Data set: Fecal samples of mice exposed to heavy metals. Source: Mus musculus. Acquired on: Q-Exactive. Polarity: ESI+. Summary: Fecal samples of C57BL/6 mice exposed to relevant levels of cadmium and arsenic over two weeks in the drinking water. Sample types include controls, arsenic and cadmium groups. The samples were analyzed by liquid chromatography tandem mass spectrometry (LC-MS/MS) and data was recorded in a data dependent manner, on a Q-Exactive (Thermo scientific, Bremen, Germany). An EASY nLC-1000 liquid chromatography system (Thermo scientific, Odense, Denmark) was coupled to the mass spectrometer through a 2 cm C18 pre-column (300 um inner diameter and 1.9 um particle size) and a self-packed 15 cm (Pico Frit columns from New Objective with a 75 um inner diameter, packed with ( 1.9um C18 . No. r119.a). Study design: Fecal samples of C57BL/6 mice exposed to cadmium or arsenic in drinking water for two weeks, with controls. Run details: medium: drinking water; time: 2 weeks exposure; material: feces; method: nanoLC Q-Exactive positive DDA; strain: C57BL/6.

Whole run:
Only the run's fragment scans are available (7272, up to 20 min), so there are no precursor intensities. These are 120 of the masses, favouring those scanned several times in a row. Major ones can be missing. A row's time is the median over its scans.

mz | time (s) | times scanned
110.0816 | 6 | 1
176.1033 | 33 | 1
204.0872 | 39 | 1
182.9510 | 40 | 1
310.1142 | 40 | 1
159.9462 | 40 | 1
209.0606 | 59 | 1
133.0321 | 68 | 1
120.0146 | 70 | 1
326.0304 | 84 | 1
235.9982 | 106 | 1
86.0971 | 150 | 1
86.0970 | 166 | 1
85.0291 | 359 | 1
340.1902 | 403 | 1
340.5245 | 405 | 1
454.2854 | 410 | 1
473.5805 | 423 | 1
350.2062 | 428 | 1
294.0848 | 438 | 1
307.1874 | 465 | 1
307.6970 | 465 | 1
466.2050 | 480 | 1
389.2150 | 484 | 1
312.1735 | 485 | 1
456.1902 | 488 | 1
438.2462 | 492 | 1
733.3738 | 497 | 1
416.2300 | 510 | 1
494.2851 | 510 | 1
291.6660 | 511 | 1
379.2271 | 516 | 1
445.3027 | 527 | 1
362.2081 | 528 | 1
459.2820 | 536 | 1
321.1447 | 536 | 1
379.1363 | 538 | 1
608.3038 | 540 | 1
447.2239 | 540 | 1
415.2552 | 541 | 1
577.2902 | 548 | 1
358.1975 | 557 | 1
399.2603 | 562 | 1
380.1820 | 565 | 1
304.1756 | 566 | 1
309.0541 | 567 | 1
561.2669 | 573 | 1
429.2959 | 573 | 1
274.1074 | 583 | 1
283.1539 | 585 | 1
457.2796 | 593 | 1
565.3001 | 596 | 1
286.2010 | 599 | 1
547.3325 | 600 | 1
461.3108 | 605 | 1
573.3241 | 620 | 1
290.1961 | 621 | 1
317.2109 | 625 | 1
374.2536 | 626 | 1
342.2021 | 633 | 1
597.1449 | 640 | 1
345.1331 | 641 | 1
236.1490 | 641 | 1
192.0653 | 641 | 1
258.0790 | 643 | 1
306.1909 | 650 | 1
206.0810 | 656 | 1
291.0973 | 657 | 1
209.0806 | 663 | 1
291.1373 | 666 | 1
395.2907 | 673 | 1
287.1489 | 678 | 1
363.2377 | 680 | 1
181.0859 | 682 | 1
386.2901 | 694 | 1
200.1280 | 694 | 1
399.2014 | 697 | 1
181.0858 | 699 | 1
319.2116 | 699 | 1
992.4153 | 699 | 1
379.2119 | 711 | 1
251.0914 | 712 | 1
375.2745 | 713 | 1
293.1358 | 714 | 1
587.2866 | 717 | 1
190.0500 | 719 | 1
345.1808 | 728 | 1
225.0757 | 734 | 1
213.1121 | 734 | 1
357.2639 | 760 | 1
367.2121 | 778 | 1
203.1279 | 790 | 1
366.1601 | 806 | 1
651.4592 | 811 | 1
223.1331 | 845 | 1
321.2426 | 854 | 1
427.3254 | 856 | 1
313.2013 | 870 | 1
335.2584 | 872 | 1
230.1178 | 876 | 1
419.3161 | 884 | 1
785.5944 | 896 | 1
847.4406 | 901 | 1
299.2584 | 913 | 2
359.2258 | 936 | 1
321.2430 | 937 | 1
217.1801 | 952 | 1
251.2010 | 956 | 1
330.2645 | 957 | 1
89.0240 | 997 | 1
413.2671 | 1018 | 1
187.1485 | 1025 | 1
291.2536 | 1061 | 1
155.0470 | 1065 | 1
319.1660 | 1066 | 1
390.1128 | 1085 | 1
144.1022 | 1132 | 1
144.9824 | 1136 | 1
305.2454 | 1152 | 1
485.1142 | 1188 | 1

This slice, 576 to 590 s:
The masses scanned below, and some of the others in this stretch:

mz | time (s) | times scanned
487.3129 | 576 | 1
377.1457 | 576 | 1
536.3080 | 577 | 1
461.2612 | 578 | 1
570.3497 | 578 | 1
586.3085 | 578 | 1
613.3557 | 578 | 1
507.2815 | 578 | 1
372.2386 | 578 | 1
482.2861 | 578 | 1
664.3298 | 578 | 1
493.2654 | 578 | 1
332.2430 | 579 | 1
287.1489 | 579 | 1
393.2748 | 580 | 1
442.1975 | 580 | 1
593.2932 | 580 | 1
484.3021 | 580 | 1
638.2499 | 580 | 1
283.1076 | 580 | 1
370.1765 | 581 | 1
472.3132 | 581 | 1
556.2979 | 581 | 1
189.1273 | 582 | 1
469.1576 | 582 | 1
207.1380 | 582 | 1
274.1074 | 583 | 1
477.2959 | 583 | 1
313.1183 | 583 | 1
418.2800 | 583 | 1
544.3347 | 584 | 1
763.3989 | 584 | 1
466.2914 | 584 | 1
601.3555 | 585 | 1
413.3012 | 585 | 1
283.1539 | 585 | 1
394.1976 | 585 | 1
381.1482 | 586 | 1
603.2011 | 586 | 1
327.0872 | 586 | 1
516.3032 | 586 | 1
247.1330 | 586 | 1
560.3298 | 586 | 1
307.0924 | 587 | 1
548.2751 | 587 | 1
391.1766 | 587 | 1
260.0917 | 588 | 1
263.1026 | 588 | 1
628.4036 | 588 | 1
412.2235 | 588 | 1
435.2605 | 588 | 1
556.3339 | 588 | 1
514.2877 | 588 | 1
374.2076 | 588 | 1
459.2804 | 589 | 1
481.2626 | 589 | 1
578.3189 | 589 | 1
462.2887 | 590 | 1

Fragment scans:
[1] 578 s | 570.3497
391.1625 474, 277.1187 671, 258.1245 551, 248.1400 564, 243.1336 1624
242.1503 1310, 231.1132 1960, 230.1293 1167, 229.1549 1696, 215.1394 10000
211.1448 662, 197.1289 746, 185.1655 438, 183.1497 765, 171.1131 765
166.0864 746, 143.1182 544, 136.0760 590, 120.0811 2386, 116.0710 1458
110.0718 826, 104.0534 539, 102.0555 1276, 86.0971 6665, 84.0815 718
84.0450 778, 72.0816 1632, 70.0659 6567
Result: C27H48N5O8+; most likely C27H47N5O8 as [M+H]+. No structure assigned.
Annotated peaks:
  277.1187 C14H17N2O4+
  258.1245 C14H16N3O2+
  248.1400 C13H18N3O2+
  243.1336 C9H17N5O3+•
  242.1503 C11H20N3O3+
  231.1132 C13H15N2O2+
  230.1293 C13H16N3O+
  229.1549 C11H21N2O3+
  215.1394 C10H19N2O3+
  211.1448 C11H19N2O2+
  197.1289 C10H17N2O2+
  185.1655 C10H21N2O+
  183.1497 C10H19N2O+
  171.1131 C8H15N2O2+
  166.0864 C9H12NO2+
  143.1182 C7H15N2O+
  136.0760 C8H10NO+
  120.0811 C8H10N+
  116.0710 C5H10NO2+
  110.0718 C5H8N3+
  102.0555 C4H8NO2+
  86.0971 C5H12N+
  84.0815 C5H10N+
  84.0450 C4H6NO+
  72.0816 C4H10N+
  70.0659 C4H8N+

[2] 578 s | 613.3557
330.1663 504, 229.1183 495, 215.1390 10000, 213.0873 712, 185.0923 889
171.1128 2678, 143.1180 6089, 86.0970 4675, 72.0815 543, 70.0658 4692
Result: The ion is C28H49N6O9+. Class: Carboxylic acids and derivatives.
Annotated peaks:
  330.1663 C14H24N3O6+
  229.1183 C10H17N2O4+
  215.1390 C10H19N2O3+
  213.0873 C9H13N2O4+
  185.0923 C8H13N2O3+
  171.1128 C8H15N2O2+
  143.1180 C7H15N2O+
  86.0970 C5H12N+
  72.0815 C4H10N+
  70.0658 C4H8N+

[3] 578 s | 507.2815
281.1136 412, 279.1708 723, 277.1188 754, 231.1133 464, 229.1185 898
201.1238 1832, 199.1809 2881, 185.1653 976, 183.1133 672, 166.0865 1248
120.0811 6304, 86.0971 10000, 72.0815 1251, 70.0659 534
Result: C25H39N4O7+; most likely C25H38N4O7 as [M+H]+. No structure assigned.
Annotated peaks:
  281.1136 C13H17N2O5+
  279.1708 C15H23N2O3+
  277.1188 C14H17N2O4+
  231.1133 C13H15N2O2+
  229.1185 C10H17N2O4+
  201.1238 C9H17N2O3+
  199.1809 C11H23N2O+
  185.1653 C10H21N2O+
  183.1133 C9H15N2O2+
  166.0865 C9H12NO2+
  120.0811 C8H10N+
  86.0971 C5H12N+
  72.0815 C4H10N+
  70.0659 C4H8N+

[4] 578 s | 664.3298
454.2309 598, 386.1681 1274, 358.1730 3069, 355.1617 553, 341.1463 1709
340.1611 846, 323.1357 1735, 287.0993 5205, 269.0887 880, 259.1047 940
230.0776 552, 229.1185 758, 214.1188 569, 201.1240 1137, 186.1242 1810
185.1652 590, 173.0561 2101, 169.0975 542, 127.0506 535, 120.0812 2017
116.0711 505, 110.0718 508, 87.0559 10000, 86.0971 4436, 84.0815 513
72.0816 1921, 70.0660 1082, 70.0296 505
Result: Small ions: 173.0561 C6H9N2O4+, 127.0506 C5H7N2O2+, 120.0812 C8H10N+, 116.0711 C5H10NO2+, 87.0559 C3H7N2O+, 86.0971 C5H12N+, 84.0815 C5H10N+, 72.0816 C4H10N+, 70.0660 C4H8N+, 70.0296 C3H4NO+.

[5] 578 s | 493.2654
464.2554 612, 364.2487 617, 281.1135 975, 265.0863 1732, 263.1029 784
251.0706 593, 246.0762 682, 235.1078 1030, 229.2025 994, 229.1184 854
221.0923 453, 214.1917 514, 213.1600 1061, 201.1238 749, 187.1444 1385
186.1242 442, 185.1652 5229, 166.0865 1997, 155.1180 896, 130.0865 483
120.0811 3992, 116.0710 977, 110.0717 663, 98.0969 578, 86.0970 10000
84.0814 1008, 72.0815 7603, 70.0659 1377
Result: C24H37N4O7+; most likely C24H36N4O7 as [M+H]+. No structure assigned. Class: Polypeptides.
Annotated peaks:
  364.2487 C21H34NO4+
  281.1135 C13H17N2O5+
  265.0863 C17H13O3+
  263.1029 C13H15N2O4+
  251.0706 C16H11O3+
  246.0762 C13H12NO4+
  235.1078 C12H15N2O3+
  229.2025 C11H25N4O+
  229.1184 C10H17N2O4+
  221.0923 C11H13N2O3+
  214.1917 C11H24N3O+
  213.1600 C11H21N2O2+
  201.1238 C9H17N2O3+
  187.1444 C9H19N2O2+
  186.1242 C8H16N3O2+
  185.1652 C10H21N2O+
  166.0865 C9H12NO2+
  155.1180 C8H15N2O+
  130.0865 C6H12NO2+
  120.0811 C8H10N+
  116.0710 C5H10NO2+
  110.0717 C5H8N3+
  98.0969 C6H12N+
  86.0970 C5H12N+
  84.0814 C5H10N+
  72.0815 C4H10N+
  70.0659 C4H8N+
Ranked candidates for C24H36N4O7 [M+H]+:
  CC(C)CC(NC(=O)C(N)C(C)C)C(=O)NC(CC(=O)O)C(=O)NC(Cc1ccccc1)C(=O)O (in silico) 15%
  none of these 85%

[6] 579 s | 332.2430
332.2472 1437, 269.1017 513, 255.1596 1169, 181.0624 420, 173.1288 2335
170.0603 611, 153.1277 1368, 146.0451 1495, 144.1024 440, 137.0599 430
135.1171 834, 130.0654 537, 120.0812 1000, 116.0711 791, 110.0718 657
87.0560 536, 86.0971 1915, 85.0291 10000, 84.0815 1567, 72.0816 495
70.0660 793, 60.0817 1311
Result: Fragments are those of a acylcarnitine. Mass fits CAR 10:0;O, C17H33NO5, as [M+H]+. The places of the oxygens and of any double bond are not determined.
Annotated peaks:
  332.2472 precursor
  255.1596 C14H23O4+
  153.1277 C10H17O+
  146.0451 C5H8NO4+
  144.1024 C7H14NO2+
  137.0599 C8H9O2+
  135.1171 C10H15+
  130.0654 C9H8N+
  120.0812 C8H10N+
  116.0711 C5H10NO2+
  86.0971 C5H12N+
  85.0291 C4H5O2+
  84.0815 C5H10N+
  72.0816 C4H10N+
  70.0660 C4H8N+
  60.0817 C3H10N+

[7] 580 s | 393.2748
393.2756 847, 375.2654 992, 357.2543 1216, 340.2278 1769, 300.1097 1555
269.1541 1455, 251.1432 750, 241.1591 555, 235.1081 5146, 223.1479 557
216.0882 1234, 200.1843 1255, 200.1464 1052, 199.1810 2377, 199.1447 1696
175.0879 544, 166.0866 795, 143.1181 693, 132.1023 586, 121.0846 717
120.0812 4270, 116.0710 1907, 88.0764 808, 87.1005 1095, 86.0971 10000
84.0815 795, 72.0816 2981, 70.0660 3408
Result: Tentative composition C22H37N2O4+. Another ion of the same compound would help confirm this.
Annotated peaks:
  393.2756 precursor
  375.2654 C22H35N2O3+ (H2O lost)
  357.2543 C22H33N2O2+ (2 H2O lost)
  340.2278 C22H30NO2+ (2 H2O + NH3 lost)
  235.1081 C12H15N2O3+
  199.1810 C11H23N2O+
  199.1447 C10H19N2O2+
  175.0879 C10H11N2O+
  166.0866 C9H12NO2+
  143.1181 C7H15N2O+
  132.1023 C6H14NO2+
  120.0812 C8H10N+
  116.0710 C5H10NO2+
  88.0764 C4H10NO+
  86.0971 C5H12N+
  84.0815 C5H10N+
  72.0816 C4H10N+
  70.0660 C4H8N+

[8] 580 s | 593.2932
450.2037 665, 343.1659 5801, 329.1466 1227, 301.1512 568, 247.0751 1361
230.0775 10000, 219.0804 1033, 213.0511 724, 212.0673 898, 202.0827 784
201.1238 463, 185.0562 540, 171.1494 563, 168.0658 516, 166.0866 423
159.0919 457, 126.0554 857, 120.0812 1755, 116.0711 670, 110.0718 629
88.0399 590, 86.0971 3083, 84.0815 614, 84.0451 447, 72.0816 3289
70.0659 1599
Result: C25H42N6NaO9+; most likely C25H42N6O9 as [M+Na]+. No structure assigned. Another ion of the same compound would help confirm this.
Annotated peaks:
  329.1466 C13H21N4O6+
  230.0775 C8H12N3O5+
  212.0673 C8H10N3O4+
  202.0827 C7H12N3O4+
  201.1238 C9H17N2O3+
  171.1494 C9H19N2O+
  168.0658 C8H10NO3+
  166.0866 C9H12NO2+
  159.0919 C10H11N2+
  126.0554 C6H8NO2+
  120.0812 C8H10N+
  116.0711 C5H10NO2+
  110.0718 C5H8N3+
  88.0399 C3H6NO2+
  86.0971 C5H12N+
  84.0815 C5H10N+
  84.0451 C4H6NO+
  72.0816 C4H10N+
  70.0659 C4H8N+

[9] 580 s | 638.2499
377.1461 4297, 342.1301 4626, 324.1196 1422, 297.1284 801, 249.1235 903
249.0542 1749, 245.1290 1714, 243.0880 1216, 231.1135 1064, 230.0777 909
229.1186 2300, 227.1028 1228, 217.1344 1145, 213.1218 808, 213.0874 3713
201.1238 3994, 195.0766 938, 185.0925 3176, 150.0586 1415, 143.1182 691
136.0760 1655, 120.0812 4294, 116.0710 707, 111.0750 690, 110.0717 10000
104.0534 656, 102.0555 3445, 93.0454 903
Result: Tentative composition C28H40N5O10S+.
Annotated peaks:
  249.1235 C13H17N2O3+
  245.1290 C14H17N2O2+
  231.1135 C13H15N2O2+
  230.0777 C8H12N3O5+
  229.1186 C10H17N2O4+
  227.1028 C10H15N2O4+
  217.1344 C13H17N2O+
  213.0874 C9H13N2O4+
  201.1238 C9H17N2O3+
  195.0766 C9H11N2O3+
  185.0925 C8H13N2O3+
  150.0586 C5H12NO2S+
  143.1182 C7H15N2O+
  136.0760 C8H10NO+
  120.0812 C8H10N+
  116.0710 C5H10NO2+
  110.0717 C5H8N3+
  104.0534 C4H10NS+
  102.0555 C4H8NO2+
  93.0454 C5H5N2+

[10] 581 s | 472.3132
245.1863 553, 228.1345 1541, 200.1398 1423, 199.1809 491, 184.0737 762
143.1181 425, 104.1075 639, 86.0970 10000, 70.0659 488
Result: The ion is C22H42N5O6+.
Annotated peaks:
  245.1863 C12H25N2O3+
  228.1345 C10H18N3O3+
  200.1398 C9H18N3O2+
  199.1809 C11H23N2O+
  143.1181 C7H15N2O+
  104.1075 C5H14NO+
  86.0970 C5H12N+
  70.0659 C4H8N+

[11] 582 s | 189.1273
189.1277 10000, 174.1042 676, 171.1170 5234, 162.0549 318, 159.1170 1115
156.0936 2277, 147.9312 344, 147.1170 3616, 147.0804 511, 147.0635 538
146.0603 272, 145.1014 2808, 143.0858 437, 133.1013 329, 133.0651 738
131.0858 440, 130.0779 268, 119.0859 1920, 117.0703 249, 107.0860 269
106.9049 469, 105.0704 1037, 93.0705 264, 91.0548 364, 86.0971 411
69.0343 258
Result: The ion is C13H17O+.
Annotated peaks:
  189.1277 precursor
  174.1042 C12H14O+•
  171.1170 C13H15+ (H2O lost)
  159.1170 C12H15+ (CH2O lost)
  156.0936 C12H12+•
  147.1170 C11H15+ (C2H2O lost)
  147.0804 C10H11O+ (C3H6 lost)
  145.1014 C11H13+ (C2H4O lost)
  143.0858 C11H11+ (C2H6O lost)
  133.1013 C10H13+ (C3H4O lost)
  133.0651 C9H9O+ (C4H8 lost)
  131.0858 C10H11+ (C3H6O lost)
  119.0859 C9H11+ (C4H6O lost)
  117.0703 C9H9+ (C4H8O lost)
  107.0860 C8H11+ (C5H6O lost)
  105.0704 C8H9+ (C5H8O lost)
  93.0705 C7H9+ (C6H8O lost)
  91.0548 C7H7+ (C6H10O lost)
  69.0343 C4H5O+

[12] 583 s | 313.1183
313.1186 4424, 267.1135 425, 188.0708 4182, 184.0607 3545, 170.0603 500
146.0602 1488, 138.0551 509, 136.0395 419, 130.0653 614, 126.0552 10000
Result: C17H17N2O4+; most likely C17H16N2O4 as [M+H]+. No structure assigned.
Annotated peaks:
  313.1186 precursor
  267.1135 C16H15N2O2+ (CH2O2 lost)
  188.0708 C11H10NO2+
  184.0607 C8H10NO4+
  170.0603 C11H8NO+
  146.0602 C9H8NO+
  138.0551 C7H8NO2+
  136.0395 C7H6NO2+
  130.0653 C9H8N+
  126.0552 C6H8NO2+
Ranked candidates for C17H16N2O4 [M+H]+:
  Calipyridone C, Cc1cc(O)cc(=O)n1C(Cc1c[nH]c2ccccc12)C(=O)O 50%
  2-(2,6-dihydroxyanilino)-3-(1H-indol-3-yl)propanoic acid, O=C(O)C(Cc1c[nH]c2ccccc12)Nc1c(O)cccc1O 3%
  none of these 47%

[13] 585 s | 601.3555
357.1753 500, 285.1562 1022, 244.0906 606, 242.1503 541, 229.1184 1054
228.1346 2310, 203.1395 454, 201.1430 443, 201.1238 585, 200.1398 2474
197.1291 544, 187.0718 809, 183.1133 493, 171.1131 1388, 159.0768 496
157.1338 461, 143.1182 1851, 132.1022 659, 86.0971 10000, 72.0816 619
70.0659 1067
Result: C27H49N6O9+; most likely C27H48N6O9 as [M+H]+. No structure assigned.
Annotated peaks:
  357.1753 C10H25N6O8+
  242.1503 C11H20N3O3+
  229.1184 C10H17N2O4+
  228.1346 C10H18N3O3+
  203.1395 C9H19N2O3+
  201.1238 C9H17N2O3+
  200.1398 C9H18N3O2+
  197.1291 C10H17N2O2+
  187.0718 C7H11N2O4+
  183.1133 C9H15N2O2+
  171.1131 C8H15N2O2+
  159.0768 C6H11N2O3+
  157.1338 C8H17N2O+
  143.1182 C7H15N2O+
  132.1022 C6H14NO2+
  86.0971 C5H12N+
  72.0816 C4H10N+
  70.0659 C4H8N+

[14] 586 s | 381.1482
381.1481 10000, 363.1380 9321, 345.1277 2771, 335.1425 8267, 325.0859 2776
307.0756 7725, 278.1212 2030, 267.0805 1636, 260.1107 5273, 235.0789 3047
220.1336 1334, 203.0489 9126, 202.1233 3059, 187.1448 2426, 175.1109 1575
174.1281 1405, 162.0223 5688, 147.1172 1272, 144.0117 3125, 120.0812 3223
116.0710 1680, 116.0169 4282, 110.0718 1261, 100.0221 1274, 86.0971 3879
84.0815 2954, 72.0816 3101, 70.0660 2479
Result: C18H25N2O5S+; most likely C18H24N2O5S as [M+H]+. No structure assigned.
Annotated peaks:
  381.1481 precursor
  363.1380 C18H23N2O4S+ (H2O lost)
  345.1277 C18H21N2O3S+ (2 H2O lost)
  335.1425 C17H23N2O3S+ (CH2O2 lost)
  325.0859 C14H17N2O5S+ (C4H8 lost)
  307.0756 C14H15N2O4S+ (C4H10O lost)
  278.1212 C15H20NO2S+
  267.0805 C12H15N2O3S+
  260.1107 C15H18NOS+
  235.0789 C13H15O2S+
  220.1336 C13H18NO2+
  202.1233 C13H16NO+
  187.1448 C9H19N2O2+
  174.1281 C12H16N+
  162.0223 C5H8NO3S+
  147.1172 C11H15+
  144.0117 C5H6NO2S+
  120.0812 C8H10N+
  116.0710 C5H10NO2+
  116.0169 C4H6NOS+
  100.0221 C4H6NS+
  86.0971 C5H12N+
  84.0815 C5H10N+
  72.0816 C4H10N+
  70.0660 C4H8N+

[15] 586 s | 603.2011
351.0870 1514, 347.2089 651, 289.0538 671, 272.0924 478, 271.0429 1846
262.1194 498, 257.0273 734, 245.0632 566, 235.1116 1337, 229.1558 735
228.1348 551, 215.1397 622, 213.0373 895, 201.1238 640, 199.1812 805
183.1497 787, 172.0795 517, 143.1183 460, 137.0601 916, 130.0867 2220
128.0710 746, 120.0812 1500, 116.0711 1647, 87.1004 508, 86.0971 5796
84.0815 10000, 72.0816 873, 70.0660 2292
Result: Small ions: 120.0812 C8H10N+, 116.0711 C5H10NO2+, 86.0971 C5H12N+, 84.0815 C5H10N+, 72.0816 C4H10N+, 70.0660 C4H8N+. Tentative formulas, best first: C32H31N2O10+, score 0.09.

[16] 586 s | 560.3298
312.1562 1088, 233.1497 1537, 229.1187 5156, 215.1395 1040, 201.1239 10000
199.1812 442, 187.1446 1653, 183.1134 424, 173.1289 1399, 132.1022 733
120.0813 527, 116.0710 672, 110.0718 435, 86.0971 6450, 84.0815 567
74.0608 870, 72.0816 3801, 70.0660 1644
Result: Small ions: 120.0813 C8H10N+, 116.0710 C5H10NO2+, 86.0971 C5H12N+, 84.0815 C5H10N+, 74.0608 C3H8NO+, 72.0816 C4H10N+, 70.0660 C4H8N+.

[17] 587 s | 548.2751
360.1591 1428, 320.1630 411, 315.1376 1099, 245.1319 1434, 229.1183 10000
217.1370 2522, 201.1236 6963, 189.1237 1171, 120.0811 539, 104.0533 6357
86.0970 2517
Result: C23H42N5O8S+; most likely C23H41N5O8S as [M+H]+. No structure assigned.
Annotated peaks:
  360.1591 C15H26N3O5S+
  315.1376 C14H23N2O4S+
  245.1319 C11H21N2O2S+
  229.1183 C10H17N2O4+
  217.1370 C10H21N2OS+
  201.1236 C9H17N2O3+
  189.1237 C8H17N2O3+
  120.0811 C8H10N+
  104.0533 C4H10NS+
  86.0970 C5H12N+

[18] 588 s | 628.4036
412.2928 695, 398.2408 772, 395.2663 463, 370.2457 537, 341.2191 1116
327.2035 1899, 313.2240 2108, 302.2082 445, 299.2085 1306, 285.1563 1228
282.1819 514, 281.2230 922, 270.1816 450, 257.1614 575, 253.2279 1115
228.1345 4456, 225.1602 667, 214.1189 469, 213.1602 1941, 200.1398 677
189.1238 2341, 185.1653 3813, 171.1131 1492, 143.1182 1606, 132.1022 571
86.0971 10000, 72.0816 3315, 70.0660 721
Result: C29H54N7O8+; most likely C29H53N7O8 as [M+H]+. No structure assigned. Class: Polypeptides.
Annotated peaks:
  398.2408 C18H32N5O5+
  313.2240 C15H29N4O3+
  302.2082 C14H28N3O4+
  299.2085 C14H27N4O3+
  282.1819 C14H24N3O3+
  281.2230 C16H29N2O2+
  270.1816 C13H24N3O3+
  257.1614 C11H21N4O3+
  253.2279 C15H29N2O+
  228.1345 C10H18N3O3+
  225.1602 C12H21N2O2+
  214.1189 C9H16N3O3+
  213.1602 C11H21N2O2+
  200.1398 C9H18N3O2+
  189.1238 C8H17N2O3+
  185.1653 C10H21N2O+
  171.1131 C8H15N2O2+
  143.1182 C7H15N2O+
  132.1022 C6H14NO2+
  86.0971 C5H12N+
  72.0816 C4H10N+
  70.0660 C4H8N+

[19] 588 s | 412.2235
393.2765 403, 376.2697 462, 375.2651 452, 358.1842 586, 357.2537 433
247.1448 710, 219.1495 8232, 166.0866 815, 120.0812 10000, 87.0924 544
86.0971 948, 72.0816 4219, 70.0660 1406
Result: C23H30N3O4+; most likely C23H29N3O4 as [M+H]+. No structure assigned.
Annotated peaks:
  247.1448 C14H19N2O2+
  219.1495 C13H19N2O+
  166.0866 C9H12NO2+
  120.0812 C8H10N+
  87.0924 C4H11N2+
  86.0971 C5H12N+
  72.0816 C4H10N+
  70.0660 C4H8N+
Ranked candidates for C23H29N3O4 [M+H]+:
  Val-Phe-Phe, CC(C)C(N)C(=O)NC(Cc1ccccc1)C(=O)NC(Cc1ccccc1)C(=O)O 8%
  Phe-Val-Phe, CC(C)C(NC(=O)C(N)Cc1ccccc1)C(=O)NC(Cc1ccccc1)C(=O)O 4%
  none of these 88%

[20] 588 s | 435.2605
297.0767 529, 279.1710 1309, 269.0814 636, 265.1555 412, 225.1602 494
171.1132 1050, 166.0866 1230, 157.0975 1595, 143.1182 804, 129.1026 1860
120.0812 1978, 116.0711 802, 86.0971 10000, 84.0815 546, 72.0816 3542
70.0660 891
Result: C22H35N4O5+; most likely C22H34N4O5 as [M+H]+. No structure assigned. Class: Polypeptides.
Annotated peaks:
  279.1710 C15H23N2O3+
  265.1555 C14H21N2O3+
  225.1602 C12H21N2O2+
  171.1132 C8H15N2O2+
  166.0866 C9H12NO2+
  157.0975 C7H13N2O2+
  143.1182 C7H15N2O+
  129.1026 C6H13N2O+
  120.0812 C8H10N+
  116.0711 C5H10NO2+
  86.0971 C5H12N+
  84.0815 C5H10N+
  72.0816 C4H10N+
  70.0660 C4H8N+
Ranked candidates for C22H34N4O5 [M+H]+:
  CC(C)CC(NC(=O)CNC(=O)C(N)C(C)C)C(=O)NC(Cc1ccccc1)C(=O)O (in silico) 14%
  none of these 86%

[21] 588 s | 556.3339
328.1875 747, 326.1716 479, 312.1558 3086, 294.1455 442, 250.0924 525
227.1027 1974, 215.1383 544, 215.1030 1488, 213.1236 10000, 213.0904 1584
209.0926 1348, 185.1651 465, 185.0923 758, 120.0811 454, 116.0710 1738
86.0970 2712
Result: Small ions: 116.0710 C5H10NO2+, 86.0970 C5H12N+.

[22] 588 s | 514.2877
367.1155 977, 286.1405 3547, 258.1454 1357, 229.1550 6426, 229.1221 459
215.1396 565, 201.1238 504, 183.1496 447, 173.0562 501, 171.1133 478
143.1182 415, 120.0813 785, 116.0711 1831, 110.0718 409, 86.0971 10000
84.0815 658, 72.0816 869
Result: C23H40N5O8+; most likely C23H39N5O8 as [M+H]+. No structure assigned.
Annotated peaks:
  286.1405 C12H20N3O5+
  258.1454 C11H20N3O4+
  229.1550 C11H21N2O3+
  215.1396 C10H19N2O3+
  201.1238 C9H17N2O3+
  183.1496 C10H19N2O+
  173.0562 C6H9N2O4+
  171.1133 C8H15N2O2+
  143.1182 C7H15N2O+
  120.0813 C8H10N+
  116.0711 C5H10NO2+
  110.0718 C5H8N3+
  86.0971 C5H12N+
  84.0815 C5H10N+
  72.0816 C4H10N+

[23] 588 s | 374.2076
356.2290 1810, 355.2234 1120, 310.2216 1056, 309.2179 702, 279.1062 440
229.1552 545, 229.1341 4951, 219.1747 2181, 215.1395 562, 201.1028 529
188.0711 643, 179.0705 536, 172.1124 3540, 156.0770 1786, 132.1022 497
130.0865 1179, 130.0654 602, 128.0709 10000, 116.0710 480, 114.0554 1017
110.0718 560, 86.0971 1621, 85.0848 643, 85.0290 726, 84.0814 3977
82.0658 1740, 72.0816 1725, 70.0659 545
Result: Tentative composition C20H28N3O4+. Another ion of the same compound would help confirm this.
Annotated peaks:
  229.1552 C11H21N2O3+
  229.1341 C14H17N2O+
  219.1747 C15H23O+
  215.1395 C10H19N2O3+
  201.1028 C12H13N2O+
  188.0711 C11H10NO2+
  179.0705 C10H11O3+
  172.1124 C12H14N+
  156.0770 C6H10N3O2+
  132.1022 C6H14NO2+
  130.0865 C6H12NO2+
  130.0654 C9H8N+
  128.0709 C6H10NO2+
  116.0710 C5H10NO2+
  114.0554 C5H8NO2+
  110.0718 C5H8N3+
  86.0971 C5H12N+
  85.0290 C4H5O2+
  84.0814 C5H10N+
  82.0658 C5H8N+
  72.0816 C4H10N+
  70.0659 C4H8N+

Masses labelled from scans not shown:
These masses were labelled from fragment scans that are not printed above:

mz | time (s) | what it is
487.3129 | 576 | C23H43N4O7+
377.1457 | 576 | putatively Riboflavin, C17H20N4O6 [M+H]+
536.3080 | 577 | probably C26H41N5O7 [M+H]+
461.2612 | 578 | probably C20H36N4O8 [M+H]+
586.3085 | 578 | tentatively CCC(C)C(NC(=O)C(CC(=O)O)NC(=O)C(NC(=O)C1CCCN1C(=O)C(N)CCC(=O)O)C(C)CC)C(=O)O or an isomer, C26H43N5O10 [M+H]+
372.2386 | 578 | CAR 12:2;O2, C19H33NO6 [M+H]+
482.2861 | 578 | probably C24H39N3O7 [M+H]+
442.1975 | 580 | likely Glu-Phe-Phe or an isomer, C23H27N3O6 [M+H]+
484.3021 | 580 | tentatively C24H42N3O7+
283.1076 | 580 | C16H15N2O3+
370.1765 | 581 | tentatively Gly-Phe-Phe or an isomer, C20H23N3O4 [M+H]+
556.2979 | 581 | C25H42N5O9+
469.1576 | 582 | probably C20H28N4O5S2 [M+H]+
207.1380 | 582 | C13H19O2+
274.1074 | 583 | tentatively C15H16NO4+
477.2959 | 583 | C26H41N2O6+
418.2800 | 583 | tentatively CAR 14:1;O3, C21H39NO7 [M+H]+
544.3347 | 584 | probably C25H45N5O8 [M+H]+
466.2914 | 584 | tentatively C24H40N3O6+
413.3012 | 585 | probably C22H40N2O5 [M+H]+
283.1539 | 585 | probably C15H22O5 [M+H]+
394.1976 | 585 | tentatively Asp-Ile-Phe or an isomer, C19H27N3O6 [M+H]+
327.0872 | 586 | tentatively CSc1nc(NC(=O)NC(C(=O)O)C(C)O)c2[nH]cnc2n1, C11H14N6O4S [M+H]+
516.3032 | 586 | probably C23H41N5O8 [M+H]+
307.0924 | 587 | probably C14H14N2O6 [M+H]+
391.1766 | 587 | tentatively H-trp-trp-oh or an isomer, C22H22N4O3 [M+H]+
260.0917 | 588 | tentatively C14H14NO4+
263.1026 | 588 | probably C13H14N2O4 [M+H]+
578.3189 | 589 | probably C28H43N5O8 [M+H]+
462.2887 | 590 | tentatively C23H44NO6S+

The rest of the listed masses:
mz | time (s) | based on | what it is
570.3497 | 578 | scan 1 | probably C27H47N5O8 [M+H]+
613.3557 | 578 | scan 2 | C28H49N6O9+
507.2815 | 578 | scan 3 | probably C25H38N4O7 [M+H]+
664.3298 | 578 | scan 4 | no label
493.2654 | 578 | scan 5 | probably C24H36N4O7 [M+H]+
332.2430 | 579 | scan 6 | CAR 10:0;O, C17H33NO5 [M+H]+
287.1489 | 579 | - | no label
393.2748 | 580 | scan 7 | tentatively C22H37N2O4+
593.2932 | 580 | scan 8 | probably C25H42N6O9 [M+Na]+
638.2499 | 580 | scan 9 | tentatively C28H40N5O10S+
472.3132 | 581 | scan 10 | C22H42N5O6+
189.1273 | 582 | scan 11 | C13H17O+
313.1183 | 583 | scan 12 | probably C17H16N2O4 [M+H]+
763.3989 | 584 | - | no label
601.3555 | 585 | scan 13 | probably C27H48N6O9 [M+H]+
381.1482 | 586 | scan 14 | probably C18H24N2O5S [M+H]+
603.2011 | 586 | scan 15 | no label
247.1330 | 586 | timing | probably [M+H-2H2O]+ of the molecule that gives 283.1539 (C15H22O5)
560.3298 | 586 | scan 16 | no label
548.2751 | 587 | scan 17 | probably C23H41N5O8S [M+H]+
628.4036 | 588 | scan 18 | probably C29H53N7O8 [M+H]+
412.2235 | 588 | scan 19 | probably C23H29N3O4 [M+H]+
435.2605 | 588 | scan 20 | probably C22H34N4O5 [M+H]+
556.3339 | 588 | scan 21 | no label
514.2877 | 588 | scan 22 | probably C23H39N5O8 [M+H]+
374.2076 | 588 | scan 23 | tentatively C20H28N3O4+
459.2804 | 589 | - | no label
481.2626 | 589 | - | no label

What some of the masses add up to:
- At 585 s, 2 masses probably come from one molecule, C15H22O5: 283.1539 [M+H]+ and 247.1330 [M+H-2H2O]+.